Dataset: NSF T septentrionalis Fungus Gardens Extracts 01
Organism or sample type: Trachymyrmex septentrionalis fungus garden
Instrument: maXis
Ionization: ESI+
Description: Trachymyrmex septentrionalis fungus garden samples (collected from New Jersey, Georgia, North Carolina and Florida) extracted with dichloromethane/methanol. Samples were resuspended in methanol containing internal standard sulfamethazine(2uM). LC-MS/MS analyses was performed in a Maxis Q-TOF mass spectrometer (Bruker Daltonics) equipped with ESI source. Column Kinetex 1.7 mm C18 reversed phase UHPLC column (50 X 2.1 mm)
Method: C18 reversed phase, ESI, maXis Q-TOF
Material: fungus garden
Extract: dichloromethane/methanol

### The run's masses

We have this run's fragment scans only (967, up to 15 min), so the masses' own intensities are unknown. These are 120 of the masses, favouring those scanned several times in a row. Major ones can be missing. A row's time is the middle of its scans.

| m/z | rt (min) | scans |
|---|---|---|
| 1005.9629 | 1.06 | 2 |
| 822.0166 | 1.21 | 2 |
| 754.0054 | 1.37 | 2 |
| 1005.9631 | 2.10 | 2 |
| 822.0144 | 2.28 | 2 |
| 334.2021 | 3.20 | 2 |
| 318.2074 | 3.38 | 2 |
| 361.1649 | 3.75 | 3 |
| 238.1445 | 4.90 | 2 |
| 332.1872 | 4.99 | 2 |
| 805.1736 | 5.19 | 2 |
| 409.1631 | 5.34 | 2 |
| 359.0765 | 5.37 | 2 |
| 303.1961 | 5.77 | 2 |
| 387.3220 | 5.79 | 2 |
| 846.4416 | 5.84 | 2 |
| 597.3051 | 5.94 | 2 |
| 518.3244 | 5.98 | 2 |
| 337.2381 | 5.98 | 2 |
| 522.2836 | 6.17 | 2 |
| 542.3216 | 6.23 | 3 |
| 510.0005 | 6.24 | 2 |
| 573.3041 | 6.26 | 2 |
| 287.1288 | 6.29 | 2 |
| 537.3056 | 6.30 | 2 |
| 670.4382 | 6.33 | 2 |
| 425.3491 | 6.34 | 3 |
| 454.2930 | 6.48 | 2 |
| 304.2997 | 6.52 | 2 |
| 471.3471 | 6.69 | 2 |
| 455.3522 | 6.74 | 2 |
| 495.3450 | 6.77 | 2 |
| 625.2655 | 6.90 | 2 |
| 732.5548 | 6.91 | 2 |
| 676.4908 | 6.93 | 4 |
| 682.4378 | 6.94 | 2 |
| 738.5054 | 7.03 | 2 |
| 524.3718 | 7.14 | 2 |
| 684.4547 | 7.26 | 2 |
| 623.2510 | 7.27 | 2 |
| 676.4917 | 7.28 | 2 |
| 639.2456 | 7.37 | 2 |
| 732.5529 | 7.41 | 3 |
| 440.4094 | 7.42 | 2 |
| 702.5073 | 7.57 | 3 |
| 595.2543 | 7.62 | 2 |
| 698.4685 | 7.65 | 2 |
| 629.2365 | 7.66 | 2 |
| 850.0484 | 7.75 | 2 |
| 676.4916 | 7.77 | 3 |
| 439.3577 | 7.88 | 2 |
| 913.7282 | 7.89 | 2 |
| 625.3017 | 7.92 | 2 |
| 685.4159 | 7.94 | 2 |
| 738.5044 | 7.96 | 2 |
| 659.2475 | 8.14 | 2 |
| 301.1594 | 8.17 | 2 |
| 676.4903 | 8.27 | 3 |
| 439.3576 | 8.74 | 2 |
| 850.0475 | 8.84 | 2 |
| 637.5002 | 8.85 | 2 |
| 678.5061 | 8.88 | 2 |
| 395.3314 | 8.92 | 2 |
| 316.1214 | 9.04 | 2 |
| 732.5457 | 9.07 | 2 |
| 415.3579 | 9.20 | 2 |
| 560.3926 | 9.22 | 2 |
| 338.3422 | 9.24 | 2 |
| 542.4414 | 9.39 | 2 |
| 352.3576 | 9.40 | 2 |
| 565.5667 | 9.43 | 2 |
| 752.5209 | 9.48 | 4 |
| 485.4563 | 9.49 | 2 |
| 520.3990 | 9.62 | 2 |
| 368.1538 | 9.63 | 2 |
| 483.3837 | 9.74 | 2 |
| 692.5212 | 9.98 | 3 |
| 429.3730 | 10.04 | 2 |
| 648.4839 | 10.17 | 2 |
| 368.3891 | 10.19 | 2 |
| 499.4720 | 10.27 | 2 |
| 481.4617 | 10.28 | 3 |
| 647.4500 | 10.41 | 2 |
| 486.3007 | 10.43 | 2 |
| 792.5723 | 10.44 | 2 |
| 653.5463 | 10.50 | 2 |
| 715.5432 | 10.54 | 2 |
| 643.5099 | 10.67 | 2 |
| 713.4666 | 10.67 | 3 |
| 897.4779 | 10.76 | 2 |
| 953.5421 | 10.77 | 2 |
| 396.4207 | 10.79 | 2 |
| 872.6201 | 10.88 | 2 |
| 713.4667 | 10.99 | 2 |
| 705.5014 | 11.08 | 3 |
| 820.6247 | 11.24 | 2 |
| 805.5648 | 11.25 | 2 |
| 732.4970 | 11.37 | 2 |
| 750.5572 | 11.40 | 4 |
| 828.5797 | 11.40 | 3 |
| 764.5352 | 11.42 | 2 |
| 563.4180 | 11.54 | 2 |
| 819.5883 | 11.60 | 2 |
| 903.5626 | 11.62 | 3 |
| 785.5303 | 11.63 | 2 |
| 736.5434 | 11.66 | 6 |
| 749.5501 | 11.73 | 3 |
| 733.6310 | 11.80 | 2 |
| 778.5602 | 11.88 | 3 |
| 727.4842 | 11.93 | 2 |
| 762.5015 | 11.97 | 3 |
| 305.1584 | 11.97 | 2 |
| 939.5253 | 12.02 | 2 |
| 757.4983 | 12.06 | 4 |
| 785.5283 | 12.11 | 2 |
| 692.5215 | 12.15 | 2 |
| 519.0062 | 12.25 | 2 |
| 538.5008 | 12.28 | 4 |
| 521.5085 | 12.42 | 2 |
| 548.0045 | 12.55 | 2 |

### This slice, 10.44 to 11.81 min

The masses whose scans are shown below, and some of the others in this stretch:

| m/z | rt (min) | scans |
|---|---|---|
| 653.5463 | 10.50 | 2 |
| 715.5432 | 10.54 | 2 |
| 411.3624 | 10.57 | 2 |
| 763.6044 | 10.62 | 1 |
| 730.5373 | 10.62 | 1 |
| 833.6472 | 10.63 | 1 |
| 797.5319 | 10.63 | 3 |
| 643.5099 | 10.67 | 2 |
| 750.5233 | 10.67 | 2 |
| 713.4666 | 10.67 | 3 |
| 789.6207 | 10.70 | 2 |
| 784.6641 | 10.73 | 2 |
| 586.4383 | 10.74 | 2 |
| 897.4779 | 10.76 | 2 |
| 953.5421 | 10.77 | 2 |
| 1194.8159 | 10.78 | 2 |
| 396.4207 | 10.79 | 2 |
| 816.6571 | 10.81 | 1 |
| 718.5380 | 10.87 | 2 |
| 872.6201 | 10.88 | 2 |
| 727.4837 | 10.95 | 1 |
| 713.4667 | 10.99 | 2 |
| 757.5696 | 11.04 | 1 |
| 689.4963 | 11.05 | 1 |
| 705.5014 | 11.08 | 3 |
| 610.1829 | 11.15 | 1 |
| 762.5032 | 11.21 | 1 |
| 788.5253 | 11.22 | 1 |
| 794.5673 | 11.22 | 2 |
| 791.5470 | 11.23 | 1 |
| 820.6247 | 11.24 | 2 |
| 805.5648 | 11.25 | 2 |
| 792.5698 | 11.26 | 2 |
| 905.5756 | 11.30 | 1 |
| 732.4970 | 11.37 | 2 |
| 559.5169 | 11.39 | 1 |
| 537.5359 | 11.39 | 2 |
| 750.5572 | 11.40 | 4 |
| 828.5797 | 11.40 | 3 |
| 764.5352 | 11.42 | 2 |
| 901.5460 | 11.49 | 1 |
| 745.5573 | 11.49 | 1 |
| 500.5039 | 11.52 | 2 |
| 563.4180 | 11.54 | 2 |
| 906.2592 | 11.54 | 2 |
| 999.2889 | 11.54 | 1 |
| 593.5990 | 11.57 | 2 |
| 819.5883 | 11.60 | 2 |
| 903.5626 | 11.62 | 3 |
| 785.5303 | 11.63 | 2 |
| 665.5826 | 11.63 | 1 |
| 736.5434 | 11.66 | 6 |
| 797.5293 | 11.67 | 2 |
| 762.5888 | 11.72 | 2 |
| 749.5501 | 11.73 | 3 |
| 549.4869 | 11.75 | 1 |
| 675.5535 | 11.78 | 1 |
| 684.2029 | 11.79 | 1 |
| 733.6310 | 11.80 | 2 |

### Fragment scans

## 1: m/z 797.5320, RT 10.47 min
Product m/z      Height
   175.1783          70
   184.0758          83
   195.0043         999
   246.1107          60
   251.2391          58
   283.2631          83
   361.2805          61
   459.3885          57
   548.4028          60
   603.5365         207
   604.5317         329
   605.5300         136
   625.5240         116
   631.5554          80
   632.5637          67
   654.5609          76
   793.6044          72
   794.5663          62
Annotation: Tentative composition C42H79NaO10P+.
Peak assignments:
- 603.5365 = C39H71O4+ loss of C3H8NaO6P
- 283.2631 = C18H35O2+

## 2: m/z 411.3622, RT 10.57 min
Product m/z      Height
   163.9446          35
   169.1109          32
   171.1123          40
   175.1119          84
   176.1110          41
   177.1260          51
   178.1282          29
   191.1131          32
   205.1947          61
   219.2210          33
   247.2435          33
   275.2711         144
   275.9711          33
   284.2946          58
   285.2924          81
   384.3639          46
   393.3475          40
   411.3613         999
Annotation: Tentative composition C29H47O+. A better scan would help confirm this.

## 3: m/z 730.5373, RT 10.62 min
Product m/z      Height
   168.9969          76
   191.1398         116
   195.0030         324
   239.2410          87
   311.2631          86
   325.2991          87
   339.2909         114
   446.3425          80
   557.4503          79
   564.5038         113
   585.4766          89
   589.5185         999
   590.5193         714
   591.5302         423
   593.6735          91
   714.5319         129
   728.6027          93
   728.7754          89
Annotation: phosphatidylethanolamine; PE 35:2; C40H76NO8P; [M+H]+.
Peak assignments:
- 589.5185 = C38H69O4+ loss of C2H8NO4P
- 339.2909 = C24H37N+•

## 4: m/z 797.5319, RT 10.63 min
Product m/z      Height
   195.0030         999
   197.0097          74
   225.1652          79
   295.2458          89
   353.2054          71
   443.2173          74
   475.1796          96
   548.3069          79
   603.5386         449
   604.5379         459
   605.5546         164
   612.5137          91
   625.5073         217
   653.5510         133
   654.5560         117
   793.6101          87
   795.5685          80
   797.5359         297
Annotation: Tentative composition C42H79NaO10P+.
Peak assignments:
- 797.5359 = precursor
- 654.5560 = C41H75NaO4+•
- 195.0030 = C3H9NaO6P+

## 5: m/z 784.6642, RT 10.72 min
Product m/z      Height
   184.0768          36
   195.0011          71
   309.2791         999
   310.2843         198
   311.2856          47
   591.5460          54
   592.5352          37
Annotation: Tentative composition C46H90NO8+.
Candidates for C46H86O8 [M+NH4]+, with the chance of each:
- CCCCCCCCC=CCCCCCCCC(=O)OCCOCCOCCOCCOCCOC(=O)CCCCCCCC=CCCCCCCCC (in silico): 0.16
- something else: 0.84
Peak assignments:
- 309.2791 = C20H37O2+

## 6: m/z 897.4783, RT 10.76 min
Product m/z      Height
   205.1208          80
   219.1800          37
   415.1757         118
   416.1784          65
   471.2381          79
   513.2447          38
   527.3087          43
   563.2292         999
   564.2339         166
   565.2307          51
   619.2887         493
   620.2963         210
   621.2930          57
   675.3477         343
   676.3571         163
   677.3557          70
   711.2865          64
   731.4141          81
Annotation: Tentative composition C53H69O12+.
Candidates for C53H68O12 [M+H]+, with the chance of each:
- CC(C)(C)c1cc(CCC(=O)OCC(COC(=O)CCc2ccc(O)cc2)(COC(=O)CCc2ccc(O)cc2)COC(=O)CCc2cc(C(C)(C)C)c(O)c(C(C)(C)C)c2)ccc1O (in silico): 0.14
- something else: 0.86
Peak assignments:
- 731.4141 = C44H59O9+ loss of C9H10O3
- 677.3557 = C36H53O12+
- 676.3571 = C40H52O9+•
- 620.2963 = C36H44O9+•
- 619.2887 = C36H43O9+
- 563.2292 = C32H35O9+
- 471.2381 = C27H35O7+
- 415.1757 = C23H27O7+

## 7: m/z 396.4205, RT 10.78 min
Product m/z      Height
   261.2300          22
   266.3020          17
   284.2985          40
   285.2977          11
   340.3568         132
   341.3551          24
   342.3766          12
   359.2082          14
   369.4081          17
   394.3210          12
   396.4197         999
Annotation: Ion C26H54NO+, likely [M+H]+ of C26H53NO; structure open. A better scan would help confirm this.
Candidates for C26H53NO [M+H]+, with the chance of each:
- N,N-dibutyloctadecanamide, CCCCCCCCCCCCCCCCCC(=O)N(CCCC)CCCC: 0.17
- N,N-bis(2-methylpropyl)octadecanamide, CCCCCCCCCCCCCCCCCC(=O)N(CC(C)C)CC(C)C: 0.07
- 16-methyl-N-octylheptadecanamide, CCCCCCCCNC(=O)CCCCCCCCCCCCCCC(C)C: 0.03
- something else: 0.73
Peak assignments:
- 396.4197 = precursor
- 369.4081 = C25H53O+ loss of HCN
- 340.3568 = C22H46NO+ loss of C4H8

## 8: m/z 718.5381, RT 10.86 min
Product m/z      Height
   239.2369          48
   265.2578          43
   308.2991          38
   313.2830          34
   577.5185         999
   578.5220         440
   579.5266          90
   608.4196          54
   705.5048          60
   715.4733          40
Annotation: Level 3: PE 34:1 | C39H76NO8P | [M+H]+.
Peak assignments:
- 577.5185 = C37H69O4+ loss of C2H8NO4P
- 239.2369 = C16H31O+

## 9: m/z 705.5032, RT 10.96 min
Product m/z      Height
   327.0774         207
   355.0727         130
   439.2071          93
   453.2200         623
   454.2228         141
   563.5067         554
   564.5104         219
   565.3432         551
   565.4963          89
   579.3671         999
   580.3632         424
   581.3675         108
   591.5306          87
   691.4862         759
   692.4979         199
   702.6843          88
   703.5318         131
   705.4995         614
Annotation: Tentative composition C45H70O4P+. A better scan would help confirm this.

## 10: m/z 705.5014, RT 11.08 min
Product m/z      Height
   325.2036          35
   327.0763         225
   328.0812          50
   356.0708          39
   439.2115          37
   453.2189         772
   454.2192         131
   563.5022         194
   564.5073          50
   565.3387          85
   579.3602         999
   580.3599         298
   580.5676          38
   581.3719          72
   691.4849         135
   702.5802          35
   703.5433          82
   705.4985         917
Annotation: Tentative composition C45H70O4P+.
Candidates for C45H69O4P [M+H]+, with the chance of each:
- tris(4-nonylphenyl) phosphate, CCCCCCCCCc1ccc(OP(=O)(Oc2ccc(CCCCCCCCC)cc2)Oc2ccc(CCCCCCCCC)cc2)cc1: 0.09
- tris(2-nonylphenyl) phosphate, CCCCCCCCCc1ccccc1OP(=O)(Oc1ccccc1CCCCCCCCC)Oc1ccccc1CCCCCCCCC: 0.04
- something else: 0.87
Peak assignments:
- 705.4985 = precursor
- 691.4849 = C44H68O4P+ loss of CH2
- 579.3602 = C36H52O4P+ loss of C9H18
- 453.2189 = C27H34O4P+
- 327.0763 = C18H16O4P+

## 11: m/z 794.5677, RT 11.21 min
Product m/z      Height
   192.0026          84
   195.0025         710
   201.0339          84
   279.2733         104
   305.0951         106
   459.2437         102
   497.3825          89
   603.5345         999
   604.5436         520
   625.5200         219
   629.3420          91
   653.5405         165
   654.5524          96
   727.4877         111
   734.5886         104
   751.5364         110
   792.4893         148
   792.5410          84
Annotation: A weak lead: PE 40:5, C45H80NO8P, [M+H]+.
Peak assignments:
- 625.5200 = C41H69O4+ loss of C4H12NO4P
- 603.5345 = C39H71O4+ loss of C6H10NO4P

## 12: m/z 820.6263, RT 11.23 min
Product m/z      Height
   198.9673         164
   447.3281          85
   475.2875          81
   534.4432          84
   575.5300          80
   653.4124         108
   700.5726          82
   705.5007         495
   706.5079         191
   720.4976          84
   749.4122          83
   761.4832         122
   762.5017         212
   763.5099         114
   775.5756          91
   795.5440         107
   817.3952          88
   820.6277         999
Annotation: Composition C46H87NNaO9+; not identified further. Another ion of the same compound would help confirm this.

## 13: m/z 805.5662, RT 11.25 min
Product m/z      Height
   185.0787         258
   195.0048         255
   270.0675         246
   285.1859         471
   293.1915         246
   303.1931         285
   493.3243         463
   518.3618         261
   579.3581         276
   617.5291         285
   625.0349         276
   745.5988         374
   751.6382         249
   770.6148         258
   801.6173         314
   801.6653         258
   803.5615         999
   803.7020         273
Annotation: Tentative composition C42H82N2O10P+. Another ion of the same compound would help confirm this.

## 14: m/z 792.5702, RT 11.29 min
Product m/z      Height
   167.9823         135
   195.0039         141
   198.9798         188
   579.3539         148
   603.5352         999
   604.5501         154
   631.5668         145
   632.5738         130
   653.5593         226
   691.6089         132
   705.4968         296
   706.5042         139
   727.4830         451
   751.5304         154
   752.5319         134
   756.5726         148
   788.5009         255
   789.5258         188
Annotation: Tentative composition C42H83NO10P+. Another ion of the same compound would help confirm this.

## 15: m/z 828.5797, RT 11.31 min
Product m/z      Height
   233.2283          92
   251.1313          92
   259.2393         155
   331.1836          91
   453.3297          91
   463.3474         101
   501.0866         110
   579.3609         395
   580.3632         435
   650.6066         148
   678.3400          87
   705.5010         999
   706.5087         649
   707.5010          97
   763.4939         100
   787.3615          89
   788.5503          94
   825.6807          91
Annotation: Likely siloxane background ion. A better scan would help confirm this.

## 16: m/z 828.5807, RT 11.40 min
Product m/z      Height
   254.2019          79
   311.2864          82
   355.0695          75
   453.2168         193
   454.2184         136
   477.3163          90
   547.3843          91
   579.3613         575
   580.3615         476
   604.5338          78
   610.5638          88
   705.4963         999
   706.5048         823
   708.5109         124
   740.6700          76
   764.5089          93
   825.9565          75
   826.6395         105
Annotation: Likely siloxane background ion. A better scan would help confirm this.

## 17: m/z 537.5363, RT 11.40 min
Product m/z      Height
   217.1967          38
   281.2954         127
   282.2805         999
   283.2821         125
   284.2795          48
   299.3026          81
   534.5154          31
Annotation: Composition C34H69N2O2+; not identified further. A better scan would help confirm this.

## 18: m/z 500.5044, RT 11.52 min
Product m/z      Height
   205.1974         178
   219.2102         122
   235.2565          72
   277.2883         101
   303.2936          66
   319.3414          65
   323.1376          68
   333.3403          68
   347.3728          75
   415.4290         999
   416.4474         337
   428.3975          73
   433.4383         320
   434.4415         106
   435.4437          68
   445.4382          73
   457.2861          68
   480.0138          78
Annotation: Tentative composition C31H66NO3+.
Peak assignments:
- 433.4383 = C30H57O+
- 415.4290 = C30H55+
- 219.2102 = C16H27+

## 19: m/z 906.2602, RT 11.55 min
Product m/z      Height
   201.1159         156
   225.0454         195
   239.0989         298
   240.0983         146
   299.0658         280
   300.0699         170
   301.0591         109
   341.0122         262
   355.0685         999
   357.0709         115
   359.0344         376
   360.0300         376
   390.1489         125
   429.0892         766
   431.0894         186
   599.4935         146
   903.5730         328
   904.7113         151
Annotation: Likely siloxane background ion. A better scan would help confirm this.

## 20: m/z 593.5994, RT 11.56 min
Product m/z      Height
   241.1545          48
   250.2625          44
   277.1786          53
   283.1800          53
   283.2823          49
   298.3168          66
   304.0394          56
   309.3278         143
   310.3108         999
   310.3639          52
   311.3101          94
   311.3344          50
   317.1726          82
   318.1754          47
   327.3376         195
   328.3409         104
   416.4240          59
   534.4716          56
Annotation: Tentatively CCCCCCCCCCCCCCCCCC(=O)NCCNC(=O)CCCCCCCCCCCCCCCCC or a related isomer (C38H76N2O2, [M+H]+). A better scan would help confirm this.
Peak assignments:
- 327.3376 = C20H43N2O+
- 310.3108 = C20H40NO+

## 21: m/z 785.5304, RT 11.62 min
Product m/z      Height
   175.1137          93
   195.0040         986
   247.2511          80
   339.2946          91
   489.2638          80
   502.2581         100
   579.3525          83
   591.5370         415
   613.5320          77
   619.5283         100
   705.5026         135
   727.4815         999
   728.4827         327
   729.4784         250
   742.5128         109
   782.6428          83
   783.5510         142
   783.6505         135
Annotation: Tentative composition C41H79NaO10P+.

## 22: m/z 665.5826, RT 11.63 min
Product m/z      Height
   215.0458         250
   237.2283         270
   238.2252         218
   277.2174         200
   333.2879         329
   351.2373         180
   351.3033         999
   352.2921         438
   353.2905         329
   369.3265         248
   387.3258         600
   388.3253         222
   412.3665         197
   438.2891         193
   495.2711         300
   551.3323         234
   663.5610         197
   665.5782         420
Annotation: Composition C40H77N2O5+; not identified further. A better scan would help confirm this.

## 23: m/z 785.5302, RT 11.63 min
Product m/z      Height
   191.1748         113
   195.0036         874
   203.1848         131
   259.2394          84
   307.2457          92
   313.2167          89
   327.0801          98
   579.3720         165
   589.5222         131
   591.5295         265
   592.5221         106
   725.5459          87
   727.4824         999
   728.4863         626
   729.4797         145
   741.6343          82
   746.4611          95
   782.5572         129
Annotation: Tentative composition C41H79NaO10P+. A better scan would help confirm this.

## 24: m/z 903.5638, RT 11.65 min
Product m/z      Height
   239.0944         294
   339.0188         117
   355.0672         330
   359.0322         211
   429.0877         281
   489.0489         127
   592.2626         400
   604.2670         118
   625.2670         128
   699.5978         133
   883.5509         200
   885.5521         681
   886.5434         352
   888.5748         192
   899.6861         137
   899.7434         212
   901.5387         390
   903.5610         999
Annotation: Composition C55H75N4O7+; not identified further. A better scan would help confirm this.
Peak assignments:
- 903.5610 = precursor
- 885.5521 = C55H73N4O6+ loss of H2O
- 625.2670 = C35H37N4O7+
- 604.2670 = C38H38NO6+
- 355.0672 = C16H11N4O6+
- 239.0944 = C15H13NO2+•

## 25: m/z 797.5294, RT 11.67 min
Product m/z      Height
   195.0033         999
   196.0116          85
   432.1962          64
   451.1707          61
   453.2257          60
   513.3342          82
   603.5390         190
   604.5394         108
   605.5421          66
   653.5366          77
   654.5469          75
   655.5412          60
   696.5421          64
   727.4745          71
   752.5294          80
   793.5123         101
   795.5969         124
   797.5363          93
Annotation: Ion C42H79NaO10P+, likely [M+Na]+ of C42H79O10P; structure open.
Peak assignments:
- 797.5363 = precursor
- 513.3342 = C28H50O6P+
- 453.2257 = C20H38O9P+
- 195.0033 = C3H9NaO6P+

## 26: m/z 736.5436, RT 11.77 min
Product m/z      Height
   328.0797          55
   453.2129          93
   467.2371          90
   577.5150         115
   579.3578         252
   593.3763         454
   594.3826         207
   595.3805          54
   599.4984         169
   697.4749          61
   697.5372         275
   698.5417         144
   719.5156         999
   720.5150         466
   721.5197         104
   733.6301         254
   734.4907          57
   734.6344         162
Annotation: Best formula C39H75N3O8 as [M+Na]+; not identified further.
Peak assignments:
- 720.5150 = C38H71N3NaO8+ loss of CH4
- 719.5156 = C39H72N2NaO8+ loss of NH3
- 697.5372 = C39H73N2O8+ loss of H2NNa
- 593.3763 = C30H54N2NaO8+ loss of C9H21N
- 467.2371 = C21H36N2NaO8+

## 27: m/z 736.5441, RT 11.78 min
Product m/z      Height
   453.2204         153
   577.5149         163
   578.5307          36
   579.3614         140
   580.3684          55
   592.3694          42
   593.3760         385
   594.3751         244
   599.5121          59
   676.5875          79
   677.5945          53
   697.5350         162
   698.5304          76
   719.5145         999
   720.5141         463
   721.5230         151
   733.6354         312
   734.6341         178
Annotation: Tentative formulas, best first: C53H70NO+ 0.57. If right, neutral C53H66O, [M+NH4]+. If C53H70NO+: peaks explained: 720.5141 C52H66NO+, 719.5145 C53H67O+, 698.5304 C50H68NO+, 697.5350 C51H69O+, 594.3751 C43H48NO+, 593.3760 C44H49O+, 579.3614 C43H47O+, 453.2204 C34H29O+.

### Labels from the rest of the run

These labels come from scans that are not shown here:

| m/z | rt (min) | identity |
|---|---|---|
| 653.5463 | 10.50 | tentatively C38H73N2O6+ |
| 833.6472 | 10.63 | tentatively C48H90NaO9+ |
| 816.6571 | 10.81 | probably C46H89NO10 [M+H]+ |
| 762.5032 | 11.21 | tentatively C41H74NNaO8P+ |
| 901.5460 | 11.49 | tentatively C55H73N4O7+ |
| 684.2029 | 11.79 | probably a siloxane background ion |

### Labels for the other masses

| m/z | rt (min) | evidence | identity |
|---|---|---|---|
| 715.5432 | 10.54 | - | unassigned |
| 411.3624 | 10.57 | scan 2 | tentatively C29H47O+ |
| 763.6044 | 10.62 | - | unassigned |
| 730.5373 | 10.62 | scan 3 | PE 35:2, C40H76NO8P [M+H]+ |
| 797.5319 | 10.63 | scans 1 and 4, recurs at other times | tentatively C42H79NaO10P+ (perhaps background, or a peak's tail) |
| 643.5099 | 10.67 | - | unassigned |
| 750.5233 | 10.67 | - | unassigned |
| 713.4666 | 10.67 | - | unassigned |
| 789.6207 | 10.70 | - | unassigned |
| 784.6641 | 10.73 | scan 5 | tentatively C46H90NO8+ |
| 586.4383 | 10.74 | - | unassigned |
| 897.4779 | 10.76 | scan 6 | tentatively C53H69O12+ |
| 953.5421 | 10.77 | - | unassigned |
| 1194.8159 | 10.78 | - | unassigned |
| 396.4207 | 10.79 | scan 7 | probably C26H53NO [M+H]+ |
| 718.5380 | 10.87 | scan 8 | PE 34:1, C39H76NO8P [M+H]+ |
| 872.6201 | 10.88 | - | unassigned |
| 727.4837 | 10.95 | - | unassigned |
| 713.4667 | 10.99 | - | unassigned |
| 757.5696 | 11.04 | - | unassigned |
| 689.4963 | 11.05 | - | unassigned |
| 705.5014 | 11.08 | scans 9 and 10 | tentatively C45H70O4P+ |
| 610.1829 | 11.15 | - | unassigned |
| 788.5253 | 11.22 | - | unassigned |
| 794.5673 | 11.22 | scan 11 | tentatively PE 40:5, C45H80NO8P [M+H]+ |
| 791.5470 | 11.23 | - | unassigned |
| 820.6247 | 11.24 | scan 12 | probably C46H87NNaO9+ |
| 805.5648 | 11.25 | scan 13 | tentatively C42H82N2O10P+ |
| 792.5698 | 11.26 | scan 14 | tentatively C42H83NO10P+ |
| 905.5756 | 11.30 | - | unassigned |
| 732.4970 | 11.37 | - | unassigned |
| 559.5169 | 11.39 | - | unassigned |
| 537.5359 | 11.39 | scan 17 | probably C34H69N2O2+ |
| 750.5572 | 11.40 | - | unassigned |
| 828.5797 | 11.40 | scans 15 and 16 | probably a siloxane background ion |
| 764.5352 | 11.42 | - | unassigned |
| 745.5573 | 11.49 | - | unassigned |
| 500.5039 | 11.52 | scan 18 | tentatively C31H66NO3+ |
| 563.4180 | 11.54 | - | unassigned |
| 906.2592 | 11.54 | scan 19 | probably a siloxane background ion |
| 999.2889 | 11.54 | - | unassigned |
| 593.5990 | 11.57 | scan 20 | tentatively CCCCCCCCCCCCCCCCCC(=O)NCCNC(=O)CCCCCCCCCCCCCCCCC or an isomer, C38H76N2O2 [M+H]+, usually a lab contaminant |
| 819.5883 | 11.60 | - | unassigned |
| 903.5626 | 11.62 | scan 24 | probably C55H75N4O7+ |
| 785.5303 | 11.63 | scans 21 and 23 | tentatively C41H79NaO10P+ |
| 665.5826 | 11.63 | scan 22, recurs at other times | probably C40H77N2O5+ (perhaps background, or a peak's tail) |
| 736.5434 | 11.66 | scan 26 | probably C39H75N3O8 [M+Na]+ |
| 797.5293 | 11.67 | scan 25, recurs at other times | probably C42H79O10P [M+Na]+ (perhaps background, or a peak's tail) |
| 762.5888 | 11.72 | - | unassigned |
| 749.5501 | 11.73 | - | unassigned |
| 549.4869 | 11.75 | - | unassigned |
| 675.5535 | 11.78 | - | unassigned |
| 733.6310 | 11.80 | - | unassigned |